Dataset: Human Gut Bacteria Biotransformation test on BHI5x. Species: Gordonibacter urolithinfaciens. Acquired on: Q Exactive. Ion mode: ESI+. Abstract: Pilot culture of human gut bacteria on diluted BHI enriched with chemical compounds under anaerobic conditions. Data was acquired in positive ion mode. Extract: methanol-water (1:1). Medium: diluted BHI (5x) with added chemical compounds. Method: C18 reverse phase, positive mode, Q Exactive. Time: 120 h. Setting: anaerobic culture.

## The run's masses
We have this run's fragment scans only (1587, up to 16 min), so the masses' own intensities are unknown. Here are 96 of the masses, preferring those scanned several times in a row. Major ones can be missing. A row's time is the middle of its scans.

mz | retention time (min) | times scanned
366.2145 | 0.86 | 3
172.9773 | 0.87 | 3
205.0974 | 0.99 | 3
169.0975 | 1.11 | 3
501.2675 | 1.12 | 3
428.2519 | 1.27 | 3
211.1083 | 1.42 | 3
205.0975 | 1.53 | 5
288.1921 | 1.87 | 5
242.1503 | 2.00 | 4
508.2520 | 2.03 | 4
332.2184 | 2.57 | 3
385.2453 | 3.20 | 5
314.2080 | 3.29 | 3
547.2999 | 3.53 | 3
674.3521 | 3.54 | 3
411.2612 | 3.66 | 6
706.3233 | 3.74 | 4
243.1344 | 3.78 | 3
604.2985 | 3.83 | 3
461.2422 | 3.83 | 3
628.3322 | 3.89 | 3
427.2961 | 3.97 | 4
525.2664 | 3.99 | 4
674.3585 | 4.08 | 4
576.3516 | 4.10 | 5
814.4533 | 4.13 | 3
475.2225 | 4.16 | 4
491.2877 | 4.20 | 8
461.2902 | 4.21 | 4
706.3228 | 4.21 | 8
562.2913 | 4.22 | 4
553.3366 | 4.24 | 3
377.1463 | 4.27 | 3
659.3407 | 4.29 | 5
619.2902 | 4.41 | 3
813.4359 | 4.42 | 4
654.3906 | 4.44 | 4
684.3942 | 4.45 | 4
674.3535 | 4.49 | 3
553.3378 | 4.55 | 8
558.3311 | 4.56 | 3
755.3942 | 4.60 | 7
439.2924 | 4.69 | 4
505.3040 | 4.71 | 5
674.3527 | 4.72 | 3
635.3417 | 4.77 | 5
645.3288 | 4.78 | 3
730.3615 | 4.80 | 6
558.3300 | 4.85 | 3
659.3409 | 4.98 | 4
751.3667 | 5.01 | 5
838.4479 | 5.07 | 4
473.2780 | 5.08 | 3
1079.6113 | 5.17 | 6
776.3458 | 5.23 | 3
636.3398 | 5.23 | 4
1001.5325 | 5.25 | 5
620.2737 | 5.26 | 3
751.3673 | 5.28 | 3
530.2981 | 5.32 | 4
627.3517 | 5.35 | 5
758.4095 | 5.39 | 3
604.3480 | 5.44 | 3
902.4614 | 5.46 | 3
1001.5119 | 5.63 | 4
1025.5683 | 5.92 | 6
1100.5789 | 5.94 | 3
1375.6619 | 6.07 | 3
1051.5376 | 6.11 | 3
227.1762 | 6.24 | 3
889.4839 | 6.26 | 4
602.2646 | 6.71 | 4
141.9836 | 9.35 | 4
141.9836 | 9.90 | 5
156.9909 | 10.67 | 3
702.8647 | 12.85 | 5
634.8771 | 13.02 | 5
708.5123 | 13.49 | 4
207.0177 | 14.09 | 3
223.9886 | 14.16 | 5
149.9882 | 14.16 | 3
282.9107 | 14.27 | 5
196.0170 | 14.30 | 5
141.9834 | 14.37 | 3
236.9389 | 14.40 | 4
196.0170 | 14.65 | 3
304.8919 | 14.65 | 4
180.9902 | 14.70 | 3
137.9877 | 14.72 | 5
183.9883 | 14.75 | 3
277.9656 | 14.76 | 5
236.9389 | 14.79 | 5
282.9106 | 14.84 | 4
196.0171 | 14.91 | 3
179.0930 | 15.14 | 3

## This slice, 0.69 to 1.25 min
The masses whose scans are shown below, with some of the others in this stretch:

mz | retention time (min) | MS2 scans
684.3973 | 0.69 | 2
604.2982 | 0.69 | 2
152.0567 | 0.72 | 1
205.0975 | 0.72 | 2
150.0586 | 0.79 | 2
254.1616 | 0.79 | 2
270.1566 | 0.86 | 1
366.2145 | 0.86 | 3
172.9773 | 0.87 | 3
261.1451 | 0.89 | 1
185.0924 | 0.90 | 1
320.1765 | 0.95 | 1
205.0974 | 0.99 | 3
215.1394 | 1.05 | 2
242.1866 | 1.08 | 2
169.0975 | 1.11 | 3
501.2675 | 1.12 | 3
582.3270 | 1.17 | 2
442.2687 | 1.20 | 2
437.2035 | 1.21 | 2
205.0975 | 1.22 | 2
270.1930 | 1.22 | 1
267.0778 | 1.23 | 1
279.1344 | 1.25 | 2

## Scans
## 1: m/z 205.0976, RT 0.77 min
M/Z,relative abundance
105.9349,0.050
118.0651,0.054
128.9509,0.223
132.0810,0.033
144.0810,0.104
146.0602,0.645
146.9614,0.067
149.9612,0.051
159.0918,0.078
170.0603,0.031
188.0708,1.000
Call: [M+H]+ of Tryptophan (C11H12N2O2); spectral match. NC(Cc1c[nH]c2ccccc12)C(=O)O The spectrum does not separate it from O=C(O)CNCc1c[nH]c2ccccc12. Belongs to Indoles and derivatives.
Peaks: m/z 118.0651 C8H8N+ loss of C3H5NO2; m/z 132.0810 C9H10N+ loss of C2H3NO2; m/z 144.0810 C10H10N+ loss of CH3NO2; m/z 146.0602 C9H8NO+ loss of C2H5NO; m/z 159.0918 C10H11N2+ loss of CH2O2; m/z 170.0603 C11H8NO+ loss of H2O + NH3; m/z 188.0708 C11H10NO2+ loss of NH3

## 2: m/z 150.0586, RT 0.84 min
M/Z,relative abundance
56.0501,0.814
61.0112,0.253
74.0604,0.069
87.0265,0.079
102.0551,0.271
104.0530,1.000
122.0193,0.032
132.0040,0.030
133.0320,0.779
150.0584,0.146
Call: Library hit: Methionine; C5H11NO2S; [M+H]+; CSCCC(N)C(=O)O. Belongs to Carboxylic acids and derivatives.
Peaks: m/z 56.0501 C3H6N+ loss of C2H6O2S; m/z 61.0112 C2H5S+ loss of C3H7NO2; m/z 74.0604 C3H8NO+ loss of C2H4OS; m/z 87.0265 C4H7S+ loss of CH5NO2; m/z 102.0551 C4H8NO2+ loss of CH4S; m/z 104.0530 C4H10NS+ loss of CH2O2; m/z 133.0320 C5H9O2S+ loss of NH3; m/z 150.0584 C5H12NO2S+ precursor

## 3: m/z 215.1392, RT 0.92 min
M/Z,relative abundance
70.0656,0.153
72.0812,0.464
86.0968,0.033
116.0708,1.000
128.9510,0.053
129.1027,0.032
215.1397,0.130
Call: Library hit: Valylproline; C10H18N2O3; [M+H]+; CC(C)C(N)C(=O)N1CCCC1C(=O)O. (Organic acids and derivatives / Carboxylic acids and derivatives).
Peaks: m/z 70.0656 C4H8N+ pyrrolinium (proline/pyrrolidine immonium); m/z 72.0812 C4H10N+ valine immonium; m/z 86.0968 C5H12N+ loss of C5H7NO3; m/z 116.0708 C5H10NO2+ loss of C5H9NO; m/z 129.1027 C6H13N2O+ loss of C4H6O2; m/z 215.1397 C10H19N2O3+ precursor

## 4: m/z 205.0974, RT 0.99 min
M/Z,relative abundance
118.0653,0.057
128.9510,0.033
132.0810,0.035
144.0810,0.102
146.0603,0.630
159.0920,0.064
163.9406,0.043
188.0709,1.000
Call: Tryptophan, C11H12N2O2, [M+H]+, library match (level 2). SMILES NC(Cc1c[nH]c2ccccc12)C(=O)O Ambiguous: O=C(O)CNCc1c[nH]c2ccccc12 fits too. Belongs to Organoheterocyclic compounds > Indoles and derivatives.
Peaks: m/z 118.0653 C8H8N+ loss of C3H5NO2; m/z 132.0810 C9H10N+ loss of C2H3NO2; m/z 144.0810 C10H10N+ loss of CH3NO2; m/z 146.0603 C9H8NO+ loss of C2H5NO; m/z 159.0920 C10H11N2+ loss of CH2O2; m/z 188.0709 C11H10NO2+ loss of NH3

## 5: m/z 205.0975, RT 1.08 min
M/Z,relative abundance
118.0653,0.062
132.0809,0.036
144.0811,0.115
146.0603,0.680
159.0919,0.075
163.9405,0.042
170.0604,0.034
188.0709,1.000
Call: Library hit: Tryptophan; C11H12N2O2; [M+H]+; [nH]1cc(CC(N)C(=O)O)c2ccccc12. Could also be O=C(O)CNCc1c[nH]c2ccccc12. Compound class: Organoheterocyclic compounds > Indoles and derivatives.
Peaks: m/z 118.0653 C8H8N+ loss of C3H5NO2; m/z 132.0809 C9H10N+ loss of C2H3NO2; m/z 144.0811 C10H10N+ loss of CH3NO2; m/z 146.0603 C9H8NO+ loss of C2H5NO; m/z 159.0919 C10H11N2+ loss of CH2O2; m/z 170.0604 C11H8NO+ loss of H2O + NH3; m/z 188.0709 C11H10NO2+ loss of NH3

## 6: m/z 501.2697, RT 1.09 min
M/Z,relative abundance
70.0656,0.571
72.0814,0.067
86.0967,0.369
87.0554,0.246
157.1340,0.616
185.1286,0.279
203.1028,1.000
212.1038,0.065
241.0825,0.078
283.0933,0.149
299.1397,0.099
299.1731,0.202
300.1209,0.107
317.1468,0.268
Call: C21H37N6O8+; most likely C21H36N6O8 as [M+H]+. No structure assigned. (p = 0.98). Class: Polypeptides.
Peaks: m/z 70.0656 C4H8N+; m/z 72.0814 C4H10N+; m/z 86.0967 C5H12N+; m/z 87.0554 C3H7N2O+; m/z 157.1340 C8H17N2O+; m/z 185.1286 C9H17N2O2+; m/z 203.1028 C8H15N2O4+; m/z 212.1038 C9H14N3O3+; m/z 241.0825 C10H13N2O5+; m/z 283.0933 C12H15N2O6+; m/z 299.1731 C15H25NO5+•; m/z 300.1209 C14H20O7+•; m/z 317.1468 C12H21N4O6+ loss of C9H16N2O2
Candidates for C21H36N6O8 [M+H]+, with the chance of each: 16% CC(C)CC(NC(=O)C(C)N)C(=O)NC(CC(N)=O)C(=O)N1CCCC1C(=O)NC(CO)C(=O)O (in silico); 3% CC(C)CC(NC(=O)C(C)N)C(=O)NC(CC(N)=O)C(=O)NC(CO)C(=O)N1CCCC1C(=O)O; 81% not listed

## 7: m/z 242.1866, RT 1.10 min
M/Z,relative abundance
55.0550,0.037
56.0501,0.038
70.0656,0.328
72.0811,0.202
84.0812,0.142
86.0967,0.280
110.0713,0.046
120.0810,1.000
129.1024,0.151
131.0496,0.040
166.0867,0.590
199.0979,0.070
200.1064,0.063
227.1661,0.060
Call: The ion is C12H24N3O2+. Another ion of the same compound would help confirm this. (p = 0.94).
Peaks: m/z 70.0656 C4H8N+ loss of C8H16N2O2; m/z 72.0811 C4H10N+ loss of C8H14N2O2; m/z 84.0812 C5H10N+ loss of C7H14N2O2; m/z 86.0967 C5H12N+ loss of C7H12N2O2; m/z 110.0713 C5H8N3+ loss of C7H16O2; m/z 120.0810 C8H10N+; m/z 129.1024 C6H13N2O+ loss of C6H11NO

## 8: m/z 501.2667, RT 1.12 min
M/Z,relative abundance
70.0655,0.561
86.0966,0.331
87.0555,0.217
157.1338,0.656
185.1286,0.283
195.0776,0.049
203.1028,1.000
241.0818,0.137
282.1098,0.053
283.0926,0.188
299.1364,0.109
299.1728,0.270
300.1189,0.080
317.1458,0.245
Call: C21H37N6O8+; most likely C21H36N6O8 as [M+H]+. No structure assigned. (p = 1.00). Class: Polypeptides.
Peaks: m/z 70.0655 C4H8N+; m/z 86.0966 C5H12N+; m/z 87.0555 C3H7N2O+; m/z 157.1338 C8H17N2O+; m/z 185.1286 C9H17N2O2+; m/z 195.0776 C9H11N2O3+; m/z 203.1028 C8H15N2O4+; m/z 241.0818 C10H13N2O5+; m/z 282.1098 C12H16N3O5+; m/z 283.0926 C12H15N2O6+; m/z 300.1189 C12H18N3O6+; m/z 317.1458 C12H21N4O6+ loss of C9H16N2O2
Candidates for C21H36N6O8 [M+H]+, with the chance of each: 16% CC(C)CC(NC(=O)C(C)N)C(=O)NC(CC(N)=O)C(=O)N1CCCC1C(=O)NC(CO)C(=O)O (in silico); 3% CC(C)CC(NC(=O)C(C)N)C(=O)NC(CC(N)=O)C(=O)NC(CO)C(=O)N1CCCC1C(=O)O; 81% not listed

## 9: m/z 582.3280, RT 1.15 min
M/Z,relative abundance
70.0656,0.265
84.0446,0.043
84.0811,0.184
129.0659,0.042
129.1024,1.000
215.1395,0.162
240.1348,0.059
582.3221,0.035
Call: The ion is C26H44N7O8+. (p = 0.93). Class: Polypeptides.
Peaks: m/z 70.0656 C4H8N+; m/z 84.0446 C4H6NO+; m/z 84.0811 C5H10N+; m/z 129.0659 C5H9N2O2+; m/z 129.1024 C6H13N2O+; m/z 215.1395 C10H19N2O3+; m/z 240.1348 C11H18N3O3+; m/z 582.3221 C26H44N7O8+ precursor

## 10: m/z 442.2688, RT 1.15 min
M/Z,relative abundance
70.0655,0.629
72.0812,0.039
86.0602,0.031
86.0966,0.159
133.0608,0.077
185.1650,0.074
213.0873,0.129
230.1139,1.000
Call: C20H36N5O6+; most likely C20H35N5O6 as [M+H]+. No structure assigned. (p = 1.00).
Peaks: m/z 70.0655 C4H8N+; m/z 86.0966 C5H12N+; m/z 133.0608 C4H9N2O3+; m/z 185.1650 C10H21N2O+; m/z 213.0873 C9H13N2O4+; m/z 230.1139 C9H16N3O4+
Candidates for C20H35N5O6 [M+H]+, with the chance of each: 7% CC(C)CC(N)C(=O)NC(C(=O)N1CCCC1C(=O)NC(CC(N)=O)C(=O)O)C(C)C (in silico); 4% CCC(C)C(N)C(=O)NC(C(=O)N1CCCC1C(=O)NC(CC(N)=O)C(=O)O)C(C)C (in silico); 89% not listed

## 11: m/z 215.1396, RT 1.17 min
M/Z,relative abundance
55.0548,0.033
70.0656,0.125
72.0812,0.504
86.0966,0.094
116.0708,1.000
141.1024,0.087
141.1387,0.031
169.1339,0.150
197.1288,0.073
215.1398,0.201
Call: C10H18N2O3, [M+H]+: Valylproline or an isomer (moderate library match). CC(C)C(N)C(=O)N1CCCC1C(=O)O. (Organic acids and derivatives / Carboxylic acids and derivatives).
Peaks: m/z 55.0548 C4H7+ loss of C6H12N2O3; m/z 70.0656 C4H8N+ loss of C6H11NO3; m/z 72.0812 C4H10N+ loss of C6H9NO3; m/z 86.0966 C5H12N+ loss of C5H7NO3; m/z 116.0708 C5H10NO2+ loss of C5H9NO; m/z 215.1398 C10H19N2O3+ precursor

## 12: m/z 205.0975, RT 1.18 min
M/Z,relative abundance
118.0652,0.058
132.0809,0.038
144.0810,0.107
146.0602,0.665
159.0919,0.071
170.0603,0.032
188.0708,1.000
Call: C11H12N2O2, seen as [M+H]+. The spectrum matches Tryptophan, NC(Cc1c[nH]c2ccccc12)C(=O)O (MSI level 2). Ambiguous: O=C(O)CNCc1c[nH]c2ccccc12 fits too. (Indoles and derivatives).
Peaks: m/z 118.0652 C8H8N+ loss of C3H5NO2; m/z 132.0809 C9H10N+ loss of C2H3NO2; m/z 144.0810 C10H10N+ loss of CH3NO2; m/z 146.0602 C9H8NO+ loss of C2H5NO; m/z 159.0919 C10H11N2+ loss of CH2O2; m/z 170.0603 C11H8NO+ loss of H2O + NH3; m/z 188.0708 C11H10NO2+ loss of NH3

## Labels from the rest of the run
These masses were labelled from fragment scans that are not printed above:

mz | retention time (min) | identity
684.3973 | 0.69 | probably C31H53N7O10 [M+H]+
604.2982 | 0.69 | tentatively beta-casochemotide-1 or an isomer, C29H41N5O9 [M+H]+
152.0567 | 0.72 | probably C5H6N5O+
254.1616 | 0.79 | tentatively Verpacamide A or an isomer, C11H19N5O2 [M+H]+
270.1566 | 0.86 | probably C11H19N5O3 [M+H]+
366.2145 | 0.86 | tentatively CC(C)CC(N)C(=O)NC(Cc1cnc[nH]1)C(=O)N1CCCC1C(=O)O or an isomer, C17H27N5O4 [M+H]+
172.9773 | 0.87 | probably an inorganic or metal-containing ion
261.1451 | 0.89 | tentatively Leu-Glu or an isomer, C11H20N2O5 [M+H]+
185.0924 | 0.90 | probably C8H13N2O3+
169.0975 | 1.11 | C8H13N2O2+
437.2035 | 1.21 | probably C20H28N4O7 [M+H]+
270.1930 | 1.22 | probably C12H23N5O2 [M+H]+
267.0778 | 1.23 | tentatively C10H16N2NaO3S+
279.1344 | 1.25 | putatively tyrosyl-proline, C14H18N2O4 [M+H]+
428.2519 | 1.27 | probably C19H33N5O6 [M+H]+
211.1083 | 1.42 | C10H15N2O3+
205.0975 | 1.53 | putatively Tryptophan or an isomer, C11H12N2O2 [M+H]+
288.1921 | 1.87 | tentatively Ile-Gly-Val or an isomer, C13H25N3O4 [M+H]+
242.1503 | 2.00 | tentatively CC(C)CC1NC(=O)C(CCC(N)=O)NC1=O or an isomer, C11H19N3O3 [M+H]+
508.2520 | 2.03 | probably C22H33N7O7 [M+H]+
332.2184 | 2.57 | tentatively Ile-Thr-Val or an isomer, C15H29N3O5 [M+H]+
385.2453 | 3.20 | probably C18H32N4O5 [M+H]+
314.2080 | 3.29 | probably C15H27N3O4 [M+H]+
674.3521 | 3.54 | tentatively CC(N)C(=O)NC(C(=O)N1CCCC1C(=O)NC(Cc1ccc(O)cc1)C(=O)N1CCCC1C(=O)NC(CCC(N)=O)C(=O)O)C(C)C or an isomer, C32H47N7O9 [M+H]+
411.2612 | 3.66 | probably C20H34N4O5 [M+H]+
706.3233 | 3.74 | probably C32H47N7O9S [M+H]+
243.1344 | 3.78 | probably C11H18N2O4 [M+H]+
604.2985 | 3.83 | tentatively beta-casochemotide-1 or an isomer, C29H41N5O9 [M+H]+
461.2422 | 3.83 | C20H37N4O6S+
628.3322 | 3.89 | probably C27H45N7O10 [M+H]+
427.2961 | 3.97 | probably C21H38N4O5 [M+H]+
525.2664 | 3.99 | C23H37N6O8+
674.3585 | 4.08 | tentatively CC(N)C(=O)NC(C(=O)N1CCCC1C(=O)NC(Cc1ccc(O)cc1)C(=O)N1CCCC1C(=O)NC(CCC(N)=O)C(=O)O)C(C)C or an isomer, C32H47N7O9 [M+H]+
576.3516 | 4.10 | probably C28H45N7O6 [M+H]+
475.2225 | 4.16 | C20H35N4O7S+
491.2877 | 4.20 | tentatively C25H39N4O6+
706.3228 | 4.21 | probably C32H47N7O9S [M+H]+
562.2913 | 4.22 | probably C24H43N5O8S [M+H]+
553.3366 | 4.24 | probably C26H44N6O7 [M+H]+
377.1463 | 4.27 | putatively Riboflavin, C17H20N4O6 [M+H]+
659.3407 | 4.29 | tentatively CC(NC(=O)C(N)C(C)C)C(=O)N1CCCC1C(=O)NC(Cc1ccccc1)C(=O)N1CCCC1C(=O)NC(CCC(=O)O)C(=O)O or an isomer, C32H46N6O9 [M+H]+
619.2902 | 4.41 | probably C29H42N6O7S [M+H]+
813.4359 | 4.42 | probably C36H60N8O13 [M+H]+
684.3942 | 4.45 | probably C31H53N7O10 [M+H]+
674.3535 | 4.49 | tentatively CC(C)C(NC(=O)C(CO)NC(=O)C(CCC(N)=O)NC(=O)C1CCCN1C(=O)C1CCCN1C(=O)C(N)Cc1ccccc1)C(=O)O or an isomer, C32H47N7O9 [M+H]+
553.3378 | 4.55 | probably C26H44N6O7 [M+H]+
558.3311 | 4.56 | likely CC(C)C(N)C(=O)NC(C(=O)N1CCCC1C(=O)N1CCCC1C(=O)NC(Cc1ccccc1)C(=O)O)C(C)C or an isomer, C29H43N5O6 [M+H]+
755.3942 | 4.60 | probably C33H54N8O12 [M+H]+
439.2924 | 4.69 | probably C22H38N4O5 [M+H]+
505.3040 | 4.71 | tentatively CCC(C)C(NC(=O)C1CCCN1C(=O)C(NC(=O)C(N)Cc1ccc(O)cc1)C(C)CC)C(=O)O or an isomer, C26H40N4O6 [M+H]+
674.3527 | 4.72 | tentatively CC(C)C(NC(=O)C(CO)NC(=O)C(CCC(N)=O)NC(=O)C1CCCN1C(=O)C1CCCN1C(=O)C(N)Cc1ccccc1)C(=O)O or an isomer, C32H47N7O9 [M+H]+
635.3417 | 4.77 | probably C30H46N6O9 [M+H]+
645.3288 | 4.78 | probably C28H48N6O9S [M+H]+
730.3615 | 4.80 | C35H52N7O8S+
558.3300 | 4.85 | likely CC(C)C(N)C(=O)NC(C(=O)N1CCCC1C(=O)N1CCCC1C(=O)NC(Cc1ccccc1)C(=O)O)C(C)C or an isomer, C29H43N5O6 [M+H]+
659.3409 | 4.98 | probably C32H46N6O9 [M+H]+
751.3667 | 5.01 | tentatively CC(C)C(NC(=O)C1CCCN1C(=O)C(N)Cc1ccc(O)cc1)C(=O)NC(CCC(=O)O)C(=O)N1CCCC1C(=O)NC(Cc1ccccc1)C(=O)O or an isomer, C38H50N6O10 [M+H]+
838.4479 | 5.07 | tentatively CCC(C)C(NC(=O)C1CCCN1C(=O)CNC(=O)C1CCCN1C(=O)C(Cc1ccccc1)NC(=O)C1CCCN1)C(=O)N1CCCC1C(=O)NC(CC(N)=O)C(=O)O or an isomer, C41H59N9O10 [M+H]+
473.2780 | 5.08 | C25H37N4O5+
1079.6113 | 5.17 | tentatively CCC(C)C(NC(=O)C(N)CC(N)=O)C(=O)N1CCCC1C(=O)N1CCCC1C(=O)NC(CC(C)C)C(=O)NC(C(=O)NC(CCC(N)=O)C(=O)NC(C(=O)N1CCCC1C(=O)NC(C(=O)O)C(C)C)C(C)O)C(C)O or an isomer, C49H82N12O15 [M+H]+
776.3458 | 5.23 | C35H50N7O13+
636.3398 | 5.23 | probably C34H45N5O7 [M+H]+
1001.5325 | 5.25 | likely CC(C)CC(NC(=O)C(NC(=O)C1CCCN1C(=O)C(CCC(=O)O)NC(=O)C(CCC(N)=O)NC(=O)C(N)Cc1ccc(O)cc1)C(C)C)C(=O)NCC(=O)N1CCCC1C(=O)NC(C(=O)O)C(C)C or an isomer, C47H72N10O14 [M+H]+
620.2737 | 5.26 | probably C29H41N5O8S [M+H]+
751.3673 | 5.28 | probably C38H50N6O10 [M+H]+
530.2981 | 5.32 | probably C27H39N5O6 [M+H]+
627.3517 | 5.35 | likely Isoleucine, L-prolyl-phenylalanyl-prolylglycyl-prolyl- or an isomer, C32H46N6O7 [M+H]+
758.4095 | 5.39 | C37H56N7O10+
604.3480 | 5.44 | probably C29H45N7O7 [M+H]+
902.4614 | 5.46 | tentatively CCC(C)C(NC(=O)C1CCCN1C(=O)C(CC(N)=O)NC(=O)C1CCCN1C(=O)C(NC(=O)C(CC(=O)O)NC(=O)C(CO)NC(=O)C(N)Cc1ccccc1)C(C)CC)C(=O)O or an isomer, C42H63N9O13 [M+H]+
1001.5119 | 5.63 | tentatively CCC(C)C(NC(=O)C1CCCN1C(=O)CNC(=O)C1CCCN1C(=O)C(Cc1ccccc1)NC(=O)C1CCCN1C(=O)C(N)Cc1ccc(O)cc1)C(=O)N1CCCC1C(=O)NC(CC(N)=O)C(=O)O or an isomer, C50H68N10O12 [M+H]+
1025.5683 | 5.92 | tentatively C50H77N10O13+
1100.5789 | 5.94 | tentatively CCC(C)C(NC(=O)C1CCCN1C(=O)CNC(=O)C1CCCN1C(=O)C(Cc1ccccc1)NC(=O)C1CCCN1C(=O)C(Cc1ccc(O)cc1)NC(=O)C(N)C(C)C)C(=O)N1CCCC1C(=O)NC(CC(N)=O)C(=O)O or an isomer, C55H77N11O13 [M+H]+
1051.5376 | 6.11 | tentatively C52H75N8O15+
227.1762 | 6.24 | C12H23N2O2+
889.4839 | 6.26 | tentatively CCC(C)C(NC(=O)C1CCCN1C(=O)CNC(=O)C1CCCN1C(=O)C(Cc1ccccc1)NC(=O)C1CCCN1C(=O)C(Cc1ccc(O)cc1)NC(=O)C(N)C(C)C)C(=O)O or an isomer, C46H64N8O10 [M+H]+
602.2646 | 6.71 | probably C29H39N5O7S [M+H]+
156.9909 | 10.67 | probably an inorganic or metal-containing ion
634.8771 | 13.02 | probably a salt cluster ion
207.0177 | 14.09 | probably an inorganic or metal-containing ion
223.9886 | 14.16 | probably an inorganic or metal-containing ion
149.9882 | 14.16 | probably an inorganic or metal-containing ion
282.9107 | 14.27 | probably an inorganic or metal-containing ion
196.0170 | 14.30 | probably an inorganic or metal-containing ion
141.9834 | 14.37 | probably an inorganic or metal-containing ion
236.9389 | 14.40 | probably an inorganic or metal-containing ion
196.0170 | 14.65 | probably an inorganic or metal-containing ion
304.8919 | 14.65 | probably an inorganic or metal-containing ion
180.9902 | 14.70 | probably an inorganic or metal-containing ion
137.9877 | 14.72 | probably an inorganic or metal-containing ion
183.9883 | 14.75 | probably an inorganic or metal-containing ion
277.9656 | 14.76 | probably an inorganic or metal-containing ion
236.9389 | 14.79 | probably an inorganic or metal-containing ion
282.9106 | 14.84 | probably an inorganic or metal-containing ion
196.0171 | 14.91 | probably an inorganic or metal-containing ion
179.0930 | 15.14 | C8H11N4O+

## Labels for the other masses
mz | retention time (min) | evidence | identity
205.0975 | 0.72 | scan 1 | putatively Tryptophan or an isomer, C11H12N2O2 [M+H]+
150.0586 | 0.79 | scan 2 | putatively Methionine, C5H11NO2S [M+H]+
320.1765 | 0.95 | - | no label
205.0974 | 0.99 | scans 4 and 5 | putatively Tryptophan or an isomer, C11H12N2O2 [M+H]+
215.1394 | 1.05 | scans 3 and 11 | putatively Valylproline, C10H18N2O3 [M+H]+
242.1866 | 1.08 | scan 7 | probably C12H24N3O2+
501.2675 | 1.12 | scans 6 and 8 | probably C21H36N6O8 [M+H]+
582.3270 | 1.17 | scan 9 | C26H44N7O8+
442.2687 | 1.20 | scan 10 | probably C20H35N5O6 [M+H]+
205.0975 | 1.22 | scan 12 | putatively Tryptophan or an isomer, C11H12N2O2 [M+H]+
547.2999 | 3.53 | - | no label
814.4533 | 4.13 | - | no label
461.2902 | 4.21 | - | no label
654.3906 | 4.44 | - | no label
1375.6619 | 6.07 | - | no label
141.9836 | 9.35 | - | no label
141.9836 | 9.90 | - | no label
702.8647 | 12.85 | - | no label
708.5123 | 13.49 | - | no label